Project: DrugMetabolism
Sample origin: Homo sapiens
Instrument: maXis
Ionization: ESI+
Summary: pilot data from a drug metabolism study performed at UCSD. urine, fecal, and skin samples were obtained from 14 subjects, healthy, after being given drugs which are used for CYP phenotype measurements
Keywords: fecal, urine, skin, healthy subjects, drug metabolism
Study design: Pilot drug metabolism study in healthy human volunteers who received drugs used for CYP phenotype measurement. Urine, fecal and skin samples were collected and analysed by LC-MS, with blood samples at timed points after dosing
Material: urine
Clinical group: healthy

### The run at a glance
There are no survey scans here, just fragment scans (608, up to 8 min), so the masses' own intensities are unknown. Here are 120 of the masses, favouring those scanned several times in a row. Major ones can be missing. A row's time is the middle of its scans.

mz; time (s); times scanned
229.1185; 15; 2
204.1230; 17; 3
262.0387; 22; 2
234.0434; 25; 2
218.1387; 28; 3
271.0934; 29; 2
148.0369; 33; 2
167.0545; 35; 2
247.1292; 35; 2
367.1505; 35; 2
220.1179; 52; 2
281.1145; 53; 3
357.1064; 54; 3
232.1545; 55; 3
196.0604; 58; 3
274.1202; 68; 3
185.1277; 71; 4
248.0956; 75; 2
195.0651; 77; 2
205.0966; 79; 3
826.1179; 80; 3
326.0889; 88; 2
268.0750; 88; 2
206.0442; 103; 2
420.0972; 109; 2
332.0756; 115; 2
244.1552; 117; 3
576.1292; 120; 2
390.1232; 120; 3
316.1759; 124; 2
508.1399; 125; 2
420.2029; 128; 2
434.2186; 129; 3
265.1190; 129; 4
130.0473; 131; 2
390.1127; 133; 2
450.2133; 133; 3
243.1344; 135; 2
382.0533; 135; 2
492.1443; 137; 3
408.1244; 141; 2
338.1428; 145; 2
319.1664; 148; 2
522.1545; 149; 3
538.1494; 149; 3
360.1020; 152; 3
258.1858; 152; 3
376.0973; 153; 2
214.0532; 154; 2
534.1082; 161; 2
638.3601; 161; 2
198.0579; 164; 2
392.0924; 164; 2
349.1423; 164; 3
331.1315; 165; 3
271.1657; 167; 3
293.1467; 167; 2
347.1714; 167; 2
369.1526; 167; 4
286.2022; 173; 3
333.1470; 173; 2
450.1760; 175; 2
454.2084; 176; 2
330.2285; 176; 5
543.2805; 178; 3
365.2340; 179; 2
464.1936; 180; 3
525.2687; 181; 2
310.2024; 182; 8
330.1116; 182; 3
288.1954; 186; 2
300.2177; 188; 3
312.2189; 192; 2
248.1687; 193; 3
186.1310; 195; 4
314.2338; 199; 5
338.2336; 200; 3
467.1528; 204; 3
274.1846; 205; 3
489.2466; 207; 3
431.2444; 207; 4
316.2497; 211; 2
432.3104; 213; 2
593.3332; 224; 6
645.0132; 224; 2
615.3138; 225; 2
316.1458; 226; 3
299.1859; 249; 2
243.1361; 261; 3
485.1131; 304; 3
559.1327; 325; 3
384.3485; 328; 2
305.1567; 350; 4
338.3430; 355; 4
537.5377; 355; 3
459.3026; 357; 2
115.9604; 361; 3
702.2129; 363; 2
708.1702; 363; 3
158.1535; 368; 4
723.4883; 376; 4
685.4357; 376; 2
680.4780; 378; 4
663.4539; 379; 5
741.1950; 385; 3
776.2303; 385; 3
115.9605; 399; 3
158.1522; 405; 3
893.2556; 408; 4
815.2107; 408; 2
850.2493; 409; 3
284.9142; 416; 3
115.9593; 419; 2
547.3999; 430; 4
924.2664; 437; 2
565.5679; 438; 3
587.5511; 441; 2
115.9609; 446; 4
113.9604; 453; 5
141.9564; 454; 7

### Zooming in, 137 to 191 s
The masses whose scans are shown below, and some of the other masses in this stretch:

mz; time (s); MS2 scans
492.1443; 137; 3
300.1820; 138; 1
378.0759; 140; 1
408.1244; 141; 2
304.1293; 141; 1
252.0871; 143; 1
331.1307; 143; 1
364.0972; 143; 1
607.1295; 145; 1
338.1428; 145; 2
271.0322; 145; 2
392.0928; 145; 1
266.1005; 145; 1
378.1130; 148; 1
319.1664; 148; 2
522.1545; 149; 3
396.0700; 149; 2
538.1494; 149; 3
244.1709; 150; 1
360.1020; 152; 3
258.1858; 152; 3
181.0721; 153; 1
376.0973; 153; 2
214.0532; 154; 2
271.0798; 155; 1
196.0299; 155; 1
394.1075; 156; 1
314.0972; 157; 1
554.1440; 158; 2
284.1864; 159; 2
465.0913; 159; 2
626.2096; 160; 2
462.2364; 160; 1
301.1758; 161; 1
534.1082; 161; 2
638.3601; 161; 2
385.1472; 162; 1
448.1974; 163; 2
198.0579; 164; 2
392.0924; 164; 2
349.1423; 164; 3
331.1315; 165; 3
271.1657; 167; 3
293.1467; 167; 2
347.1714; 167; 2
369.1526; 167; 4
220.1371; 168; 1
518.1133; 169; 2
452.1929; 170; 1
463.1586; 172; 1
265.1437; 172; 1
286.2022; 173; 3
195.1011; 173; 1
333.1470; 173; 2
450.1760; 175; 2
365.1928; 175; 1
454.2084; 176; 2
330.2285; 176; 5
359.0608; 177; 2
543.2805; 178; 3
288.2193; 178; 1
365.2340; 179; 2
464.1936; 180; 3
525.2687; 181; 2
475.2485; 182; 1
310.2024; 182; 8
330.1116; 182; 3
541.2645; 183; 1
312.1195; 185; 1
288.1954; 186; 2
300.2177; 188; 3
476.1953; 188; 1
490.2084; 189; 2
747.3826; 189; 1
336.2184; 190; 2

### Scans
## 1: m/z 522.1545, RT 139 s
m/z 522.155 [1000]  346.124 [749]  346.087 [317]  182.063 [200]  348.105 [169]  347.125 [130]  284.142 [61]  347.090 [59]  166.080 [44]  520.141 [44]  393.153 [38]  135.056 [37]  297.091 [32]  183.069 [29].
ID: Ion C23H28N3O9S+, likely [M+H]+ of C23H27N3O9S; structure open. Likely class: Organooxygen compounds. This scan alone may not settle the call.
Fragment ions:
522.155 C23H28N3O9S+ precursor
393.153 C20H25O8+
182.063 C9H12NOS+
135.056 C7H7N2O+

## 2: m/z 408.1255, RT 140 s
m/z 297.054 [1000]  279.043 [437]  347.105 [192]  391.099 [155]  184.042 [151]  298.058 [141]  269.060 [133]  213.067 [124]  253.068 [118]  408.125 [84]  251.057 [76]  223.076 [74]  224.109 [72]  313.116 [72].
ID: Precursor loses NH3 to 391.099. Ranked ion formulas (unconfirmed): C21H21F3NO2S+ 0.15.

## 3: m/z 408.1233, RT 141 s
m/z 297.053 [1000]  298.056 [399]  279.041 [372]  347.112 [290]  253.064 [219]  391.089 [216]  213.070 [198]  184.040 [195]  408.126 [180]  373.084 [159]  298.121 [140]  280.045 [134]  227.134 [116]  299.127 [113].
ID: Best formula C16H20F3N3O4S as [M+H]+; not identified further.
Fragment ions:
391.089 C16H18F3N2O4S+ (loss of NH3)
373.084 C16H16F3N2O3S+ (loss of H2O + NH3)

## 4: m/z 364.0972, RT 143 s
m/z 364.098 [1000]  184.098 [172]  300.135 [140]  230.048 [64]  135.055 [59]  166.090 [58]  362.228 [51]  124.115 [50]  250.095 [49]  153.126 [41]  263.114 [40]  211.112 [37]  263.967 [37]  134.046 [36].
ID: Ranked ion formulas (unconfirmed): C16H18N3O5S+ 0.13.

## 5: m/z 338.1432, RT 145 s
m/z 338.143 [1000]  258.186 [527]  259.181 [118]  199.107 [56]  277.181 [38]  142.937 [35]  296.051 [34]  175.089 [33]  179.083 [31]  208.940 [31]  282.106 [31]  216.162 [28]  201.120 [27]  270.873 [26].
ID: Ion C17H24NO4S+, likely [M+H]+ of C17H23NO4S; structure open. This scan alone may not settle the call.
Structure candidates for C17H23NO4S [M+H]+, most likely first:
CN1CCC23CCCCC2C1Cc1ccc(OS(=O)(=O)O)cc13 (in silico), p=0.13
not listed, p=0.87
Fragment ions:
338.143 C17H24NO4S+ precursor
258.186 C17H24NO+ (loss of SO3)

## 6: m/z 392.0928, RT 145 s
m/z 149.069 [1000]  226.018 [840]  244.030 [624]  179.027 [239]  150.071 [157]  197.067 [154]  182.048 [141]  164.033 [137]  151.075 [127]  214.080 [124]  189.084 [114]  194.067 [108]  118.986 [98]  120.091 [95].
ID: Ion C17H18N3O6S+, likely [M+H]+ of C17H17N3O6S; structure open. Likely class: Benzimidazoles.
Structure candidates for C17H17N3O6S [M+H]+, most likely first:
COc1ccc2nc(S(=O)Cc3ncc(C(=O)O)c(OC)c3CO)[nH]c2c1 (in silico), p=0.06
COc1ccc2nc(S(=O)Cc3ncc(CO)c(OC)c3C(=O)O)[nH]c2c1 (in silico), p=0.05
COc1ccc2nc(S(=O)Cc3c(C(=O)O)c(OC)c(C)c[n+]3[O-])[nH]c2c1 (in silico), p=0.03
COc1ccc2nc(S(=O)Cc3c(C)c(OC)c(C(=O)O)c[n+]3[O-])[nH]c2c1 (in silico), p=0.03
not listed, p=0.83
Fragment ions:
194.067 C6H12NO6+
182.048 C5H12NO4S+
164.033 C8H6NO3+
149.069 C8H9N2O+

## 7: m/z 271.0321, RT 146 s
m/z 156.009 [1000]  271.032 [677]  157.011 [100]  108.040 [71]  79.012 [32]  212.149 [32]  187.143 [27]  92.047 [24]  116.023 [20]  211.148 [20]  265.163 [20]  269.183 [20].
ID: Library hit: sulfamethizole; C9H10N4O2S2; [M+H]+; Cc1nnc(NS(=O)(=O)c2ccc(N)cc2)s1. Belongs to Benzene and substituted derivatives.

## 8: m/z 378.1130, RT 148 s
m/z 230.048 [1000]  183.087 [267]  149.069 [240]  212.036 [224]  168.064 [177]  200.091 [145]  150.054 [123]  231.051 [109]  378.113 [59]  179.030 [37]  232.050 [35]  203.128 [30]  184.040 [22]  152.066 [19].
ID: Level 3: related to the [M+H]+ ion of 5-hydroxyomeprazole, COc1ccc2[nH]c(S(=O)Cc3ncc(CO)c(OC)c3C)nc2c1, with +O (+15.9949 Da). So [M+H]+ of C17H19N3O5S. Most simply an extra oxygen (hydroxylated or oxidized form), position undetermined.
Fragment ions:
378.113 C17H20N3O5S+ precursor
230.048 C9H12NO4S+
212.036 C9H10NO3S+
200.091 C9H14NO4+
168.064 C8H10NO3+
152.066 C3H10N3O4+
150.054 C8H8NO2+
149.069 C8H9N2O+

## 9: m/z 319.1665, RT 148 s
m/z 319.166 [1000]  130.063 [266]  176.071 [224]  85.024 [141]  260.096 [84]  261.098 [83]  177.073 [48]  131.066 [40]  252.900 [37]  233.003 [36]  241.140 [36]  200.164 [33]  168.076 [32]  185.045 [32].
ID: [M+H]+ of C17H22N2O4; best candidate, uncertain: C[N+](C)(C)CC(CC(=O)[O-])OC(=O)Cc1c[nH]c2ccccc12.
Structure candidates for C17H22N2O4 [M+H]+, most likely first:
C[N+](C)(C)CC(CC(=O)[O-])OC(=O)Cc1c[nH]c2ccccc12, p=0.58
not listed, p=0.42
Fragment ions:
319.166 C17H23N2O4+ precursor
241.140 C13H21O4+ (loss of C4H2N2)
176.071 C10H10NO2+

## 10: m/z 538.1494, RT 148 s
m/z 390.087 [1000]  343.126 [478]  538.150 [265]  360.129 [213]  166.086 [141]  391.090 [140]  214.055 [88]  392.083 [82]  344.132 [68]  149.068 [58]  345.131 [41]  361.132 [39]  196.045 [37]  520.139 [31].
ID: Level 2: C23H27N3O10S | [M+H]+ | COc1ccc2[nH]c(S(=O)Cc3ncc(COC4OC(C(=O)O)C(O)C(O)C4O)c(OC)c3C)nc2c1 A positional isomer or stereoisomer could give the same spectrum.
Fragment ions:
538.150 C23H28N3O10S+ precursor
520.139 C23H26N3O9S+ (loss of H2O)
214.055 C5H12NO8+
196.045 C5H10NO7+
166.086 C9H12NO2+

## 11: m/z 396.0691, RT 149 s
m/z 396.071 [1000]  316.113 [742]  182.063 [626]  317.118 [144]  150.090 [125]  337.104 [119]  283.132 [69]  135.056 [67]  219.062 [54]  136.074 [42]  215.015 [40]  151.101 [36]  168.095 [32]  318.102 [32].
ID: Ion C16H18N3O5S2+, likely [M+H]+ of C16H17N3O5S2; structure open.
Structure candidates for C16H17N3O5S2 [M+H]+, most likely first:
COc1c(C)cnc(CSc2nc3ccc(OS(=O)(=O)O)cc3[nH]2)c1C (in silico), p=0.18
not listed, p=0.82
Fragment ions:
396.071 C16H18N3O5S2+ precursor
316.113 C16H18N3O2S+ (loss of SO3)
182.063 C9H12NOS+
150.090 C9H12NO+
136.074 C8H10NO+
135.056 C7H7N2O+

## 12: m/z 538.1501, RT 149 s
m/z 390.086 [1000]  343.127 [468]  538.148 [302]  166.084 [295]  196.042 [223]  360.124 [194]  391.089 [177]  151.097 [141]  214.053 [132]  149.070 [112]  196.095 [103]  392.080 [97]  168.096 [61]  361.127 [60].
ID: Level 3: C23H27N3O10S | [M+H]+ | COc1ccc2[nH]c(S(=O)Cc3ncc(COC4OC(C(=O)O)C(O)C(O)C4O)c(OC)c3C)nc2c1 or isomer.
Fragment ions:
538.148 C23H28N3O10S+ precursor
196.042 C9H10NO2S+
166.084 C9H12NO2+
151.097 C6H15O4+
149.070 C8H9N2O+

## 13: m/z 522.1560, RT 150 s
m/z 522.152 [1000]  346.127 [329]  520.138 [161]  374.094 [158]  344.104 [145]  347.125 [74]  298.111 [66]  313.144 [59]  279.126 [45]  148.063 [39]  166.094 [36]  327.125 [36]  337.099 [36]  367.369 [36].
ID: Ion formula probably C23H28N3O9S+. This scan alone may not settle the call.
Fragment ions:
522.152 C23H28N3O9S+ precursor
327.125 C16H23O5S+

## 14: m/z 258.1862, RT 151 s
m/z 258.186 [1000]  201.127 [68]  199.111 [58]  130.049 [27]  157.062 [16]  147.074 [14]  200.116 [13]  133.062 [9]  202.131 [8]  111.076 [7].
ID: The ion is C17H24NO+. Likely class: Morphinans. This scan alone may not settle the call.
Fragment ions:
258.186 C17H24NO+ precursor
201.127 C14H17O+ (loss of C3H7N)
199.111 C14H15O+ (loss of C3H9N)

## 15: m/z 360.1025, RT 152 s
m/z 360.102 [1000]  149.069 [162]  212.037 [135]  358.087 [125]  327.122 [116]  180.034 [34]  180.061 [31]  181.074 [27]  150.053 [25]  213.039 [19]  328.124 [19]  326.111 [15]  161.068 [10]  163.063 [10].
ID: Tentative: Omeprazole sulfide 5-carboxylic acid (C17H17N3O4S, [M+H]+), COc1ccc2[nH]c(SCc3ncc(C(=O)O)c(OC)c3C)nc2c1, or a close isomer.
Fragment ions:
360.102 C17H18N3O4S+ precursor
326.111 C17H16N3O4+ (loss of H2S)
212.037 C9H10NO3S+
181.074 C12H9N2+
150.053 C8H8NO2+
149.069 C8H9N2O+

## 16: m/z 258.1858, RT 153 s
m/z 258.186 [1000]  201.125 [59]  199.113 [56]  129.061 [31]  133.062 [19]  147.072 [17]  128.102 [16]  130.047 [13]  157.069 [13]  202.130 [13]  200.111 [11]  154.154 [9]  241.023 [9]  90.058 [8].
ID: The ion is C17H24NO+.

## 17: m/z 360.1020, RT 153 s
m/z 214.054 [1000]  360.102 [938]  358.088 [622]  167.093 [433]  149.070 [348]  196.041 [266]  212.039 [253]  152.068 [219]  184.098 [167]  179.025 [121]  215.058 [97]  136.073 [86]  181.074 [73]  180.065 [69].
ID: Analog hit: 5-hydroxyomeprazole | COc1ccc2[nH]c(S(=O)Cc3ncc(CO)c(OC)c3C)nc2c1 | [M+H]+ | delta -2.0157 | -H2. Likely C17H17N3O4S, observed as [M+H]+. The formula is firmer than the structure.
Fragment ions:
360.102 C17H18N3O4S+ precursor
214.054 C9H12NO3S+
196.041 C9H10NO2S+
180.065 C9H10NO3+
179.025 C8H7N2OS+
149.070 C8H9N2O+

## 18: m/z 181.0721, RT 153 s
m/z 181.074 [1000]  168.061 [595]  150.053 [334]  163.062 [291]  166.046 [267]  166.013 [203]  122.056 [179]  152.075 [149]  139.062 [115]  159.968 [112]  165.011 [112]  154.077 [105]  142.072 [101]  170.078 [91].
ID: Precursor loses H2O to 163.062, C2H2O to 139.062.

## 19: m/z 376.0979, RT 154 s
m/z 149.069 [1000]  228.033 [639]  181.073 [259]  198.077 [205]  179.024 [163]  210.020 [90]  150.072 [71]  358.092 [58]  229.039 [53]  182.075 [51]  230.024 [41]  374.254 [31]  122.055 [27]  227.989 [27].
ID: Level 2: C17H17N3O5S | [M+H]+ | COc1ccc2[nH]c(S(=O)Cc3ncc(C(=O)O)c(OC)c3C)nc2c1.
Fragment ions:
228.033 C9H10NO4S+ from *S(=O)Cc1ncc(C(=O)O)c(OC)c1C
210.020 C9H8NO3S+

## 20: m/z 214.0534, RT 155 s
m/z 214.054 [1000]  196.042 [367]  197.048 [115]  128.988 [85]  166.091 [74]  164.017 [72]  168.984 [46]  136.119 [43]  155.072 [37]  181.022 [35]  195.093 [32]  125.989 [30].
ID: Ion C9H12NO3S+, likely [M+H]+ of C9H11NO3S; structure open. This scan alone may not settle the call.
Structure candidates for C9H11NO3S [M+H]+, most likely first:
COc1cc2c(cc1OC)S(=O)CN2 (in silico), p=0.17
not listed, p=0.83
Fragment ions:
214.054 C9H12NO3S+ precursor
196.042 C9H10NO2S+ (loss of H2O)
164.017 C8H6NOS+

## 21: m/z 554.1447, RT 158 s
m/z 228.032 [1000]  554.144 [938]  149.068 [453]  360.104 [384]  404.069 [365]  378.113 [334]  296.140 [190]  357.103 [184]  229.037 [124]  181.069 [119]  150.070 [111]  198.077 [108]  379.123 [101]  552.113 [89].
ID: Ion formula probably C23H28N3O11S+.
Fragment ions:
554.144 C23H28N3O11S+ precursor
181.069 C6H13O6+

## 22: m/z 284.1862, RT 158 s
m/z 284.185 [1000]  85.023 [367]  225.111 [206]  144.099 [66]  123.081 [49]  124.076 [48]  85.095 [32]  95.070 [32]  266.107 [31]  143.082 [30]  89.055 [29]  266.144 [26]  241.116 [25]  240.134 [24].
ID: Ion formula probably C15H26NO4+. This scan alone may not settle the call.

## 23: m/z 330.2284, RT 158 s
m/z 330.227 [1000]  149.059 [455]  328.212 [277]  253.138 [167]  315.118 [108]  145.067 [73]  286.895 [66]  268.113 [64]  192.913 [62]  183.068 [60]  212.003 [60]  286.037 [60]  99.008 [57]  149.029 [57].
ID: Ion formula probably C17H32NO5+. This scan alone may not settle the call.

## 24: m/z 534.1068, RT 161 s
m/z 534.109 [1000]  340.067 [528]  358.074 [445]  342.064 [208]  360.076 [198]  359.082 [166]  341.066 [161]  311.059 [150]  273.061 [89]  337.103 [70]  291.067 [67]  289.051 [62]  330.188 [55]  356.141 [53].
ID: Ion formula probably C24H22ClFN3O8+.
Fragment ions:
534.109 C24H22ClFN3O8+ precursor
358.074 C18H14ClFN3O2+

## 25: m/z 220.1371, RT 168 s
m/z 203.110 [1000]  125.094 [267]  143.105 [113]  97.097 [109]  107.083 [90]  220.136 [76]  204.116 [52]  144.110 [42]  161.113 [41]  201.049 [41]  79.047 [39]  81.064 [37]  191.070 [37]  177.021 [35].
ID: Ion formula probably C10H22NO2S+. Another ion of the same compound would help confirm this.
Fragment ions:
220.136 C10H22NO2S+ precursor
203.110 C10H19O2S+ (loss of NH3)
143.105 C8H15O2+ (loss of C2H7NS)
125.094 C8H13O+

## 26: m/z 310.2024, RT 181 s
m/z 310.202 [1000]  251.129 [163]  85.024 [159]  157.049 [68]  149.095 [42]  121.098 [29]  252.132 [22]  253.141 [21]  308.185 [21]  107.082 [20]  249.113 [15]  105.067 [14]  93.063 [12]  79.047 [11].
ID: The ion is C17H28NO4+. Likely class: Fatty Acyls.
Fragment ions:
310.202 C17H28NO4+ precursor
253.141 C14H21O4+ (loss of C3H7N)
251.129 C14H19O4+ (loss of C3H9N)
157.049 C7H9O4+
149.095 C10H13O+

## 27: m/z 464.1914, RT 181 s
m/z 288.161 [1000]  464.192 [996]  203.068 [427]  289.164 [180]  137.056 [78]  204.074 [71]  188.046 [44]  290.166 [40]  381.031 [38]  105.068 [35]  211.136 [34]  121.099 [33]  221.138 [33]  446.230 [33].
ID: Ion C23H30NO9+, likely [M+H]+ of C23H29NO9; structure open. Likely class: Organooxygen compounds.
Structure candidates for C23H29NO9 [M+H]+, most likely first:
COc1cc(C=CC=CC(=O)N2CCCCC2)ccc1OC1OC(C(=O)O)C(O)C(O)C1O (in silico), p=0.20
not listed, p=0.80
Fragment ions:
464.192 C23H30NO9+ precursor
288.161 C17H22NO3+
203.068 C12H11O3+

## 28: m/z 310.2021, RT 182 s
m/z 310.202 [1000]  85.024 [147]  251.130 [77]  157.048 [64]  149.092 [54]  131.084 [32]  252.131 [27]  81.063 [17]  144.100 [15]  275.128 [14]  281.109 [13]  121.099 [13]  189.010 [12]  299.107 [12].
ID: The ion is C17H28NO4+.

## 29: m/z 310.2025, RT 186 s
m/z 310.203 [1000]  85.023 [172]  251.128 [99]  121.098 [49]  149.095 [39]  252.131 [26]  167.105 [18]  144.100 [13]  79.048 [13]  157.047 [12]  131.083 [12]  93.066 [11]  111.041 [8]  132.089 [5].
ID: Ion formula probably C17H28NO4+. This scan alone may not settle the call.

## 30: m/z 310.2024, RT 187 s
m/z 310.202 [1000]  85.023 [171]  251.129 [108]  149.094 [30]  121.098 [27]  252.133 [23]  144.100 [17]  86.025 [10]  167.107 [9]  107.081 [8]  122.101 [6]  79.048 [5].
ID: Ion formula probably C17H28NO4+. This scan alone may not settle the call.

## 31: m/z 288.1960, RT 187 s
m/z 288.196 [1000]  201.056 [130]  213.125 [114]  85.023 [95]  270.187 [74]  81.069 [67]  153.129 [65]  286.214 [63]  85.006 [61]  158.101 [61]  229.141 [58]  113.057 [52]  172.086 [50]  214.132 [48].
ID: Ion formula probably C18H26NO2+. This scan alone may not settle the call.

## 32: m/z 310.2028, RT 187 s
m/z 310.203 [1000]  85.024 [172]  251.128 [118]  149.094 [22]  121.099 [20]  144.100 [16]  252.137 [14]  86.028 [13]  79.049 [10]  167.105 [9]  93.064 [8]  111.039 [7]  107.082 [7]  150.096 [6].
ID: Ion formula probably C17H28NO4+. This scan alone may not settle the call.

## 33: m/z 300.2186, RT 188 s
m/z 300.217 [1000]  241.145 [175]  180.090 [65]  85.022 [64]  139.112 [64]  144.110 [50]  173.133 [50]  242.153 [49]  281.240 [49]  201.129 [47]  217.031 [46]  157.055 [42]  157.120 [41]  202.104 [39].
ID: Ion formula probably C16H30NO4+. This scan alone may not settle the call.

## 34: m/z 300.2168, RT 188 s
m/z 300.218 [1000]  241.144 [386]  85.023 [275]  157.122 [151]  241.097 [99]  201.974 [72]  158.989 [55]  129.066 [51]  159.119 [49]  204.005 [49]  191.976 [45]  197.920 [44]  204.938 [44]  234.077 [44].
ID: Ion formula probably C16H30NO4+. This scan alone may not settle the call.

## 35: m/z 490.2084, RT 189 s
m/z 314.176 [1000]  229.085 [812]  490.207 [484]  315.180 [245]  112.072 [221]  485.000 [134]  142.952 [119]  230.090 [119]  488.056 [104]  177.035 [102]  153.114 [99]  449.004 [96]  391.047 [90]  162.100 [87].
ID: Ion C25H32NO9+, likely [M+H]+ of C25H31NO9; structure open. This scan alone may not settle the call.
Structure candidates for C25H31NO9 [M+H]+, most likely first:
COc1cc(C=CC=CC=CC(=O)N2CCCCC2)ccc1OC1OC(C(=O)O)C(O)C(O)C1O (in silico), p=0.12
not listed, p=0.88
Fragment ions:
490.207 C25H32NO9+ precursor
314.176 C19H24NO3+
229.085 C14H13O3+

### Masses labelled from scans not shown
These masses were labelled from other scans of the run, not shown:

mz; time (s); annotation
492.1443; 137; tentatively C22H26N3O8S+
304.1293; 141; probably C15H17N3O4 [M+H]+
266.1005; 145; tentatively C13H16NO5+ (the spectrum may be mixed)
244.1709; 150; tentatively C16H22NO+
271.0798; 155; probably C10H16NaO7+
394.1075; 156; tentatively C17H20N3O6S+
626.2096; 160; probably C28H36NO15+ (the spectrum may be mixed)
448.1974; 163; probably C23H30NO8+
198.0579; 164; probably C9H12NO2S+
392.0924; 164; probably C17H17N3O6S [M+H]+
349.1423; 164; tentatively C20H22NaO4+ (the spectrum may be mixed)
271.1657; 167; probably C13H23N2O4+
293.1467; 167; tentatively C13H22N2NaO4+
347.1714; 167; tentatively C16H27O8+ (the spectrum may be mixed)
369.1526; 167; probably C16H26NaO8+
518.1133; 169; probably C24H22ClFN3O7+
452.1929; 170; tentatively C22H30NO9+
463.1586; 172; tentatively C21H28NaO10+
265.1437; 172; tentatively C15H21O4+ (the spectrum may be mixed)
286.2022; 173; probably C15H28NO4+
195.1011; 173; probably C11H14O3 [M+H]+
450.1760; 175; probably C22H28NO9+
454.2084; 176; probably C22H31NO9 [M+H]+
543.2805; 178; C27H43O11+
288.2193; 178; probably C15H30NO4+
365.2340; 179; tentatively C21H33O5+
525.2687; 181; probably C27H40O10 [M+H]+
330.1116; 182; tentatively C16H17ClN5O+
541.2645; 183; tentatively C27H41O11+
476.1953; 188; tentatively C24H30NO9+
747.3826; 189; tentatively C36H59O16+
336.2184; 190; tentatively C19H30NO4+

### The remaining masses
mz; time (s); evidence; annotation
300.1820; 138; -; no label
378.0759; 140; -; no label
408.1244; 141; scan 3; probably C16H20F3N3O4S [M+H]+
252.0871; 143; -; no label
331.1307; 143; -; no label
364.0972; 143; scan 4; no label
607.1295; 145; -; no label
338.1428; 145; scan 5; probably C17H23NO4S [M+H]+
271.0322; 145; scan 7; putatively sulfamethizole, C9H10N4O2S2 [M+H]+, often an added standard
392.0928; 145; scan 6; probably C17H17N3O6S [M+H]+
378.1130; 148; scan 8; probably C17H19N3O5S [M+H]+
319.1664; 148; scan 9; tentatively C[N+](C)(C)CC(CC(=O)[O-])OC(=O)Cc1c[nH]c2ccccc12, C17H22N2O4 [M+H]+
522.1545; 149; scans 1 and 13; probably C23H27N3O9S [M+H]+
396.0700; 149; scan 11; probably C16H17N3O5S2 [M+H]+
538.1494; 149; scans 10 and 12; putatively COc1ccc2[nH]c(S(=O)Cc3ncc(COC4OC(C(=O)O)C(O)C(O)C4O)c(OC)c3C)nc2c1 or an isomer, C23H27N3O10S [M+H]+
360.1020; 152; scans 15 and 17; tentatively Omeprazole sulfide 5-carboxylic acid or an isomer, C17H17N3O4S [M+H]+
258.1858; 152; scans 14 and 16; probably C17H24NO+
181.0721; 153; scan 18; no label
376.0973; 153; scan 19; putatively COc1ccc2[nH]c(S(=O)Cc3ncc(C(=O)O)c(OC)c3C)nc2c1, C17H17N3O5S [M+H]+
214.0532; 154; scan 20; probably C9H11NO3S [M+H]+
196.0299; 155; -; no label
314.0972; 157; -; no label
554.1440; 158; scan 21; tentatively C23H28N3O11S+
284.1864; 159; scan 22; tentatively C15H26NO4+
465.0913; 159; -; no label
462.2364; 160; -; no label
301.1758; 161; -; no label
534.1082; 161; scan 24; tentatively C24H22ClFN3O8+
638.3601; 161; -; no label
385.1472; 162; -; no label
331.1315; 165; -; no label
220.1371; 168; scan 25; tentatively C10H22NO2S+
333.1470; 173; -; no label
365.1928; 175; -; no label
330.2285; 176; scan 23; tentatively C17H32NO5+
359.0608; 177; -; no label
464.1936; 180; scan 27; probably C23H29NO9 [M+H]+
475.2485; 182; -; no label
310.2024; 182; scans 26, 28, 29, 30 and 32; C17H28NO4+
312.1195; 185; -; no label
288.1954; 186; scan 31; tentatively C18H26NO2+
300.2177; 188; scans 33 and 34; tentatively C16H30NO4+
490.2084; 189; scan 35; probably C25H31NO9 [M+H]+